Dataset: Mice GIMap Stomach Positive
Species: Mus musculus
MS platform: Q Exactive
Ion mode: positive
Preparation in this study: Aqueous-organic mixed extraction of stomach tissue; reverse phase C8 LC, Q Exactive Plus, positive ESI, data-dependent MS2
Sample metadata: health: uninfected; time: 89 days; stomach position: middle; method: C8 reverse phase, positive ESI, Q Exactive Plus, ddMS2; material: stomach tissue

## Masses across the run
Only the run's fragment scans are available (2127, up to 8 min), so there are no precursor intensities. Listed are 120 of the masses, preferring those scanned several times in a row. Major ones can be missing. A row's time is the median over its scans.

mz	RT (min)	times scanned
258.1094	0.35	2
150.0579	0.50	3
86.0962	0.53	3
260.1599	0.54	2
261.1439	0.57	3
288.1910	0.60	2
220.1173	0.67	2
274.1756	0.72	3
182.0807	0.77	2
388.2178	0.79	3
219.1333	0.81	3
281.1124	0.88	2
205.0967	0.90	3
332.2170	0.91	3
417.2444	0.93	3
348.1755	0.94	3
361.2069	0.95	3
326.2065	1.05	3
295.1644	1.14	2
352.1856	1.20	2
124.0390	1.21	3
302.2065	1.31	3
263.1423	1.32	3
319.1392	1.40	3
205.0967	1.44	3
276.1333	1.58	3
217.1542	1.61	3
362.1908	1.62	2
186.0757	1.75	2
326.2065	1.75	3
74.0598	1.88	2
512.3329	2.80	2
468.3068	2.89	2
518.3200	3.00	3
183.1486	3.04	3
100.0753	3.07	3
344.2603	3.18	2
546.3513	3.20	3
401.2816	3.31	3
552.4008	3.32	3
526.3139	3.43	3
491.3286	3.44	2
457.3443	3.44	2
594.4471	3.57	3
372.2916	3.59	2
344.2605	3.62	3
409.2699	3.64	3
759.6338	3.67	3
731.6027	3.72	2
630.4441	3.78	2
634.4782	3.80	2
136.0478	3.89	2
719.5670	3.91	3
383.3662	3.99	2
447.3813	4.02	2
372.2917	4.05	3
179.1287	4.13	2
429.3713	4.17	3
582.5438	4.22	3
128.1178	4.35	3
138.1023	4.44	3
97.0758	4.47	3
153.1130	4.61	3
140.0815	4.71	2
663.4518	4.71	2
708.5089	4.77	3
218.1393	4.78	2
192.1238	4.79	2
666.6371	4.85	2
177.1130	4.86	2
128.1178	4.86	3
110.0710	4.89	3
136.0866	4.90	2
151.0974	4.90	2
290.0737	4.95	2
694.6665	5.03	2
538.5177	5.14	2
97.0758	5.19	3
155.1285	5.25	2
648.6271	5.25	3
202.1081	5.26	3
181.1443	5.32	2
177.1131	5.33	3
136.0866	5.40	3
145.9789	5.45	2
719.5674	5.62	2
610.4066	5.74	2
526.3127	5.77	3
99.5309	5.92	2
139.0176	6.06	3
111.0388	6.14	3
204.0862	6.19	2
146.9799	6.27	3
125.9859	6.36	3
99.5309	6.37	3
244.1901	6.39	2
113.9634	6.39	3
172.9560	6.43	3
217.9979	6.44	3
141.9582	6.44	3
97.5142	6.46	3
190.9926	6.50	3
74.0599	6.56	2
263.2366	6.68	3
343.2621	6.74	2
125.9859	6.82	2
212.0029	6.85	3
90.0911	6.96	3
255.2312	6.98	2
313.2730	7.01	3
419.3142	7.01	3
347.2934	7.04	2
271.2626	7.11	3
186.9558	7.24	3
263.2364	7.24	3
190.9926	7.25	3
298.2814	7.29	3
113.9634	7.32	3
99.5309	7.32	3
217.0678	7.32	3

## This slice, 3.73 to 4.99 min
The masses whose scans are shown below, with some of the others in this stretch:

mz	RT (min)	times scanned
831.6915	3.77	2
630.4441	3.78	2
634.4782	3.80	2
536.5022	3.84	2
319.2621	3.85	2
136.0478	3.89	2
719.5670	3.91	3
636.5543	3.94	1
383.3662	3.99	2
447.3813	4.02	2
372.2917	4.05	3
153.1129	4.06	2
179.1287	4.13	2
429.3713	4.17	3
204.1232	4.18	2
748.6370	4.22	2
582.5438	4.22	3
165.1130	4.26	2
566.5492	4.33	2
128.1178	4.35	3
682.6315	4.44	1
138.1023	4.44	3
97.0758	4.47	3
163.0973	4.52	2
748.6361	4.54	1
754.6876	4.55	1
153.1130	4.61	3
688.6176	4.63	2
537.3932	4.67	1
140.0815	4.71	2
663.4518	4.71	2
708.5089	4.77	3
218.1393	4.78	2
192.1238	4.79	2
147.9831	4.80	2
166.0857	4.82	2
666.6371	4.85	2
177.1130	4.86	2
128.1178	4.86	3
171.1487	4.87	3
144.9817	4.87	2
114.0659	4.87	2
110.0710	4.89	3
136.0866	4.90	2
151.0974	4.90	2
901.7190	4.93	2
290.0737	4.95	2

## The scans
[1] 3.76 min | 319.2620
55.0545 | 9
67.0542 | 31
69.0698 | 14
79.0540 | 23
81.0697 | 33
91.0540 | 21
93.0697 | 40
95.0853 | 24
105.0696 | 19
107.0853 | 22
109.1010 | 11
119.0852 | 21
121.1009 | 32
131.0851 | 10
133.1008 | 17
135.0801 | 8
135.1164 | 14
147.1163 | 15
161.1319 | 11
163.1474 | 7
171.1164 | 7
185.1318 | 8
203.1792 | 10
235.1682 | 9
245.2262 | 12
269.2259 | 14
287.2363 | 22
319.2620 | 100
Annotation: A weak lead: FA 20:3;O methyl ester, C21H36O3, [M+H-H2O]+.
Fragment ions: 319.2620 precursor; 287.2363 C20H31O+; 269.2259 C20H29+; 245.2262 C18H29+; 235.1682 C15H23O2+; 203.1792 C15H23+; 171.1164 C13H15+; 163.1474 C12H19+; 161.1319 C12H17+; 147.1163 C11H15+; 135.1164 C10H15+; 135.0801 C9H11O+; 133.1008 C10H13+; 131.0851 C10H11+; 121.1009 C9H13+; 119.0852 C9H11+; 109.1010 C8H13+; 107.0853 C8H11+; 105.0696 C8H9+; 95.0853 C7H11+; 93.0697 C7H9+; 91.0540 C7H7+; 81.0697 C6H9+; 79.0540 C6H7+; 69.0698 C5H9+; 67.0542 C5H7+; 55.0545 C4H7+

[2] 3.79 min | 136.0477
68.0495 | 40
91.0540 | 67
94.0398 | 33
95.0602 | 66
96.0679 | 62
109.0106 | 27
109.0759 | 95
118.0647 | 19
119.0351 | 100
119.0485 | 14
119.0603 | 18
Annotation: Composition C4H7N3NaO+; not identified further. Another ion of the same compound would help confirm this.

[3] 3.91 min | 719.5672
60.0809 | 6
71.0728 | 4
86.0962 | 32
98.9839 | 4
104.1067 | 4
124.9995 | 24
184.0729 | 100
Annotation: Ion C39H80N2O7P+, likely [M+H]+ of C39H79N2O7P; structure open.
Fragment ions: 184.0729 C5H15NO4P+; 124.9995 C2H6O4P+; 98.9839 H4O4P+; 86.0962 C5H12N+; 60.0809 C3H10N+

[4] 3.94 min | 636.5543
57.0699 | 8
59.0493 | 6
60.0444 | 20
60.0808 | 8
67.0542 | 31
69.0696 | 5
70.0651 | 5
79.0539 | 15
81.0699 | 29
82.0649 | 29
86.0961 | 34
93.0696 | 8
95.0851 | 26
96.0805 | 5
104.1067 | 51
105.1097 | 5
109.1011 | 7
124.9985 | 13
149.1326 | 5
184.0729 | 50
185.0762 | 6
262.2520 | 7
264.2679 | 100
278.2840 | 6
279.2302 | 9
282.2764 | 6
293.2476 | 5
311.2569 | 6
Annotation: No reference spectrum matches. Formula: undetermined. Fragments with one fitting formula: 149.1326 C11H17+, 109.1011 C8H13+, 104.1067 C5H14NO+, 95.0851 C7H11+, 93.0696 C7H9+, 86.0961 C5H12N+, 82.0649 C5H8N+, 81.0699 C6H9+, 79.0539 C6H7+, 67.0542 C5H7+, 60.0808 C3H10N+, 60.0444 C2H6NO+, 59.0493 C3H7O+, 57.0699 C4H9+. Often a marker: 104.1067 (choline); isomers are possible.

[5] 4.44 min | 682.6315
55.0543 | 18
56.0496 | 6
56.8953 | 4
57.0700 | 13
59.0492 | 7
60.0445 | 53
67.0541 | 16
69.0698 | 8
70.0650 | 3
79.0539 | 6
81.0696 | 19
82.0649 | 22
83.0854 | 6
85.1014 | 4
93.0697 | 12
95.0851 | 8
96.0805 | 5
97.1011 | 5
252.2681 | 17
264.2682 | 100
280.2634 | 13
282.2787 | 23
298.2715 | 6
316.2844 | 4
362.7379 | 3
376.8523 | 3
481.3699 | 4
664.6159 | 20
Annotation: Ion formula probably C42H84NO5+.
Fragment ions: 282.2787 C18H36NO+; 280.2634 C18H34NO+; 264.2682 C18H34N+; 252.2681 C17H34N+; 97.1011 C7H13+; 96.0805 C6H10N+; 95.0851 C7H11+; 93.0697 C7H9+; 83.0854 C6H11+; 82.0649 C5H8N+; 81.0696 C6H9+; 79.0539 C6H7+; 69.0698 C5H9+; 67.0541 C5H7+; 60.0445 C2H6NO+; 59.0492 C3H7O+; 57.0700 C4H9+; 56.0496 C3H6N+; 55.0543 C4H7+

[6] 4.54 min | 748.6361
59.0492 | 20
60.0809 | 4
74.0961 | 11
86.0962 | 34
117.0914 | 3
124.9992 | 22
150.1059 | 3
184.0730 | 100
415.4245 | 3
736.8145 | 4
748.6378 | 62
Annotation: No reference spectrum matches. Formula: undetermined. Fragments with one fitting formula: 86.0962 C5H12N+, 74.0961 C4H12N+, 59.0492 C3H7O+.

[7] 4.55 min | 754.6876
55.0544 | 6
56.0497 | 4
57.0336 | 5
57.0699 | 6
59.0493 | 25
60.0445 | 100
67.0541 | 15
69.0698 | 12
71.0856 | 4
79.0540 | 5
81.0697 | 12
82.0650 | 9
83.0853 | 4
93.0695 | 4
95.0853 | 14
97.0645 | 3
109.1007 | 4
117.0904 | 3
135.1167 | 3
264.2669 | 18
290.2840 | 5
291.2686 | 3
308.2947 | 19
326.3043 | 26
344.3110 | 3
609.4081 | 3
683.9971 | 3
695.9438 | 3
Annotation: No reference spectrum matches. Tentative formulas, best first: C46H92NO6+ 0.64. Under C46H92NO6+: peaks explained: 326.3043 C20H40NO2+, 308.2947 C20H38NO+, 290.2840 C20H36N+, 264.2669 C18H34N+, 95.0853 C7H11+, 93.0695 C7H9+, 83.0853 C6H11+, 81.0697 C6H9+, 79.0540 C6H7+, 69.0698 C5H9+, 67.0541 C5H7+, 59.0493 C3H7O+, 57.0699 C4H9+, 57.0336 C3H5O+, 55.0544 C4H7+.

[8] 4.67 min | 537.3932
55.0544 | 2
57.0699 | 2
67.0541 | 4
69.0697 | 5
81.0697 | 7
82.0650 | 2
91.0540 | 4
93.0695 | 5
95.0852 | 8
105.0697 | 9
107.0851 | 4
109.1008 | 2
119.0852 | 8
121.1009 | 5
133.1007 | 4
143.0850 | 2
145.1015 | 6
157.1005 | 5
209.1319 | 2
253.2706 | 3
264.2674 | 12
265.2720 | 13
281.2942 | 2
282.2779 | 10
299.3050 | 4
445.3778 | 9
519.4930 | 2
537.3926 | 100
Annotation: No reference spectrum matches. Formula: undetermined. Fragments with one fitting formula: 157.1005 C12H13+, 143.0850 C11H11+, 133.1007 C10H13+, 121.1009 C9H13+, 119.0852 C9H11+, 109.1008 C8H13+, 107.0851 C8H11+, 105.0697 C8H9+, 95.0852 C7H11+, 93.0695 C7H9+, 91.0540 C7H7+, 82.0650 C5H8N+, 81.0697 C6H9+, 69.0697 C5H9+, 67.0541 C5H7+, 57.0699 C4H9+, 55.0544 C4H7+. Often a marker: 91.0540 (benzyl or tropylium); isomers are possible.

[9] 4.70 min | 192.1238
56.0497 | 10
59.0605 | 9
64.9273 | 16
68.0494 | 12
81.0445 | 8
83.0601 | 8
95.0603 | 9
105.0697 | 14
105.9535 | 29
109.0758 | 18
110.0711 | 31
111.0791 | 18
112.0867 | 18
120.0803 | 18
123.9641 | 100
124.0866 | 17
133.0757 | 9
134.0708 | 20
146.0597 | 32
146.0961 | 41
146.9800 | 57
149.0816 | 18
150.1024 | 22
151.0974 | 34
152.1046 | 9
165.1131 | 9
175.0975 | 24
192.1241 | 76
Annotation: Ion formula probably C9H14N5+.

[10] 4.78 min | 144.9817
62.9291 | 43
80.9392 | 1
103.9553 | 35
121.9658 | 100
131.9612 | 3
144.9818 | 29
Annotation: Likely inorganic or metal-containing ion.

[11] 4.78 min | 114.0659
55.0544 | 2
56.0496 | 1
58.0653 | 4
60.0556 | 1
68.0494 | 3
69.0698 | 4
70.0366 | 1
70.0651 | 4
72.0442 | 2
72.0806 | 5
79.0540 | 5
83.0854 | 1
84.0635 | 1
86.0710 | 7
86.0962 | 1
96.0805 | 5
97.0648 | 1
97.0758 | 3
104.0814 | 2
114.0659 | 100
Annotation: Composition C4H8N3O+; not identified further.

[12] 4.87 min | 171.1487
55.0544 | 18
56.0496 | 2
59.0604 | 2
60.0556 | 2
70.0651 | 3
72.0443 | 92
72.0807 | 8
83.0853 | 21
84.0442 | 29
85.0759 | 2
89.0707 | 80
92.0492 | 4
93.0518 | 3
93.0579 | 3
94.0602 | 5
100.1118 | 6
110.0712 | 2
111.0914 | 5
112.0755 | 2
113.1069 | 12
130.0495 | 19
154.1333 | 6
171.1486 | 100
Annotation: Ion C9H19N2O+, likely [M+H]+ of C9H18N2O; structure open.
Fragment ions: 171.1486 precursor; 113.1069 C6H13N2+; 111.0914 C6H11N2+; 100.1118 C6H14N+; 92.0492 C6H6N+; 89.0707 C3H9N2O+; 84.0442 C4H6NO+; 83.0853 C6H11+; 72.0807 C4H10N+; 72.0443 C3H6NO+; 55.0544 C4H7+
Ranked candidates for C9H18N2O [M+H]+: 3-Cyclohexyl-1,1-dimethylurea, CN(C)C(=O)NC1CCCCC1 0.27; other 0.73

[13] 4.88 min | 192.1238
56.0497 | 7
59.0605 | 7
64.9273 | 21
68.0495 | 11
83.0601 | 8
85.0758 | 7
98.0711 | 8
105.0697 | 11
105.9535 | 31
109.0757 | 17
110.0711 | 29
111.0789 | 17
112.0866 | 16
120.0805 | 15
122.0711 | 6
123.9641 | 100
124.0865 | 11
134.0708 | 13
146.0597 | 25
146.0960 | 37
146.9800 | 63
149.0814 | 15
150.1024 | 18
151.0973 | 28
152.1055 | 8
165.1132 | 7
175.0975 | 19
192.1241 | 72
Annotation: Ion formula probably C9H14N5+.

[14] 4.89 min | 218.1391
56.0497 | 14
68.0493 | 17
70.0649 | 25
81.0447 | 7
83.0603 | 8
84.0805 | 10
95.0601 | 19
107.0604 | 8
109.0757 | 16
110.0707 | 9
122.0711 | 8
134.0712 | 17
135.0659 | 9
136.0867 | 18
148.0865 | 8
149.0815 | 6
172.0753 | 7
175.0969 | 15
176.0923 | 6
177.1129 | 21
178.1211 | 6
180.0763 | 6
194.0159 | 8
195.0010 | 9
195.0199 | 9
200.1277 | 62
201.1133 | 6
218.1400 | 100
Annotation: Composition C11H16N5+; not identified further. A better scan would help confirm this.
Fragment ions: 218.1400 precursor; 201.1133 C11H13N4+; 176.0923 C8H10N5+; 175.0969 C9H11N4+; 149.0815 C7H9N4+; 148.0865 C8H10N3+; 136.0867 C7H10N3+; 135.0659 C6H7N4+; 134.0712 C7H8N3+; 122.0711 C6H8N3+; 110.0707 C5H8N3+; 109.0757 C6H9N2+; 107.0604 C6H7N2+; 95.0601 C5H7N2+; 84.0805 C5H10N+; 83.0603 C4H7N2+; 81.0447 C4H5N2+; 70.0649 C4H8N+; 68.0493 C4H6N+; 56.0497 C3H6N+

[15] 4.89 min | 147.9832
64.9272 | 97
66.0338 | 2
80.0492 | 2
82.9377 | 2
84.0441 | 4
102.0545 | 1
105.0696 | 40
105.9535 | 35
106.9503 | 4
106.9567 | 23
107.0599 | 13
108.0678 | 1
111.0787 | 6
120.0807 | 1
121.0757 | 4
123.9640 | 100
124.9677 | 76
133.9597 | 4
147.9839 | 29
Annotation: Likely inorganic or metal-containing ion.

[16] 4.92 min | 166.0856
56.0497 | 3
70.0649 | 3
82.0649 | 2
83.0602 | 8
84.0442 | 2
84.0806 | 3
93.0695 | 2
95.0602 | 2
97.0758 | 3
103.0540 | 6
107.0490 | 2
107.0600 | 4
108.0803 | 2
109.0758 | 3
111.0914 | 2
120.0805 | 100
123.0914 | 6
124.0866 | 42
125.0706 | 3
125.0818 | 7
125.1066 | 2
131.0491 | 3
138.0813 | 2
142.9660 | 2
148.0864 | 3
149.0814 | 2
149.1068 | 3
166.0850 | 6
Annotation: Likely Phenylalanine, NC(Cc1ccccc1)C(=O)O (C9H11NO2, [M+H]+).
Fragment ions: 166.0850 precursor; 120.0805 C8H10N+ phenylalanine immonium; 103.0540 C8H7+
Ranked candidates for C9H11NO2 [M+H]+: Phenylalanine, NC(Cc1ccccc1)C(=O)O 0.88; other 0.12

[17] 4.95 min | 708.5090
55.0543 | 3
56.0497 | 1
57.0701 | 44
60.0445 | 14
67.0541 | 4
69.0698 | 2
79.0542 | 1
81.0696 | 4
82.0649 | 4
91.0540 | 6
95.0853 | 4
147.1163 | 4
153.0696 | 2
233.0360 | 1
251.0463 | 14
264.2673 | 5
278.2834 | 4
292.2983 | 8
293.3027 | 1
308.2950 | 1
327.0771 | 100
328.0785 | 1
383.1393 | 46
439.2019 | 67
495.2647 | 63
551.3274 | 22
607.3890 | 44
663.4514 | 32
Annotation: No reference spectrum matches. Formula: undetermined. Precursor loses C2H7N to 663.4514. Fragments with one fitting formula: 91.0540 C7H7+, 60.0445 C2H6NO+, 57.0701 C4H9+.

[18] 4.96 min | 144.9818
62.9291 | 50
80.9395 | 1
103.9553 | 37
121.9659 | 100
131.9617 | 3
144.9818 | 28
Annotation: Likely inorganic or metal-containing ion.

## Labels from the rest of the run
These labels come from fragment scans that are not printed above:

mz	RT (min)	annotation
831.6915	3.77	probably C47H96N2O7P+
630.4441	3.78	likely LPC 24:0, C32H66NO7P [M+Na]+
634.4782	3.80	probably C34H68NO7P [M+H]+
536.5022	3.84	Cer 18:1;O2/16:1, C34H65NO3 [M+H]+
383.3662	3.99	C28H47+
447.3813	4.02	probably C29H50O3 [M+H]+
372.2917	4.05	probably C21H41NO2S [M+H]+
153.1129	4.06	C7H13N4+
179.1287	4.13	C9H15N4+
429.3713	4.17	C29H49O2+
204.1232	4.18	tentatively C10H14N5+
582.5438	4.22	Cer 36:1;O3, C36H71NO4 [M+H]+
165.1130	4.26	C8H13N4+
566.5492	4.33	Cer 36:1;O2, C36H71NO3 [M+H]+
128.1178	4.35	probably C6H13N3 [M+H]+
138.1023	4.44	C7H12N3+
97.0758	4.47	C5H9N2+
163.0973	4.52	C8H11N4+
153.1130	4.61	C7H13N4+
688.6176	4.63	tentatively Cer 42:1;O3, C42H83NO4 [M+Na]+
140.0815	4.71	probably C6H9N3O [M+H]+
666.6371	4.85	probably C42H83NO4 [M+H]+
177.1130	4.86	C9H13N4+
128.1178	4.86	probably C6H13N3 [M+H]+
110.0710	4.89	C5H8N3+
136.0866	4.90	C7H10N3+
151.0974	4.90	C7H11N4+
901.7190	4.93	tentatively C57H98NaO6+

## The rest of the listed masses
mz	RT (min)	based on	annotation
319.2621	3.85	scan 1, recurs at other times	tentatively FA 20:3;O methyl ester, C21H36O3 [M+H-H2O]+ (perhaps background, or a peak's tail)
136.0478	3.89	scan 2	probably C4H7N3NaO+
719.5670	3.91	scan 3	probably C39H79N2O7P [M+H]+
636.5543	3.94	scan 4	unknown
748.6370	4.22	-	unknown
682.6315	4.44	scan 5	tentatively C42H84NO5+
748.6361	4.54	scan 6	unknown
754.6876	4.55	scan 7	unknown
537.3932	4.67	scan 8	unknown
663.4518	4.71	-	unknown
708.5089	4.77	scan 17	unknown
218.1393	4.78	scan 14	probably C11H16N5+
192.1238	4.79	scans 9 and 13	tentatively C9H14N5+
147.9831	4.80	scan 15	probably an inorganic or metal-containing ion
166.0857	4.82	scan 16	likely Phenylalanine, C9H11NO2 [M+H]+
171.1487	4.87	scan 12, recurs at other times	probably C9H18N2O [M+H]+ (perhaps background, or a peak's tail)
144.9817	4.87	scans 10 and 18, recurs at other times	probably an inorganic or metal-containing ion (perhaps background, or a peak's tail)
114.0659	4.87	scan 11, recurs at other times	probably C4H8N3O+ (perhaps background, or a peak's tail)
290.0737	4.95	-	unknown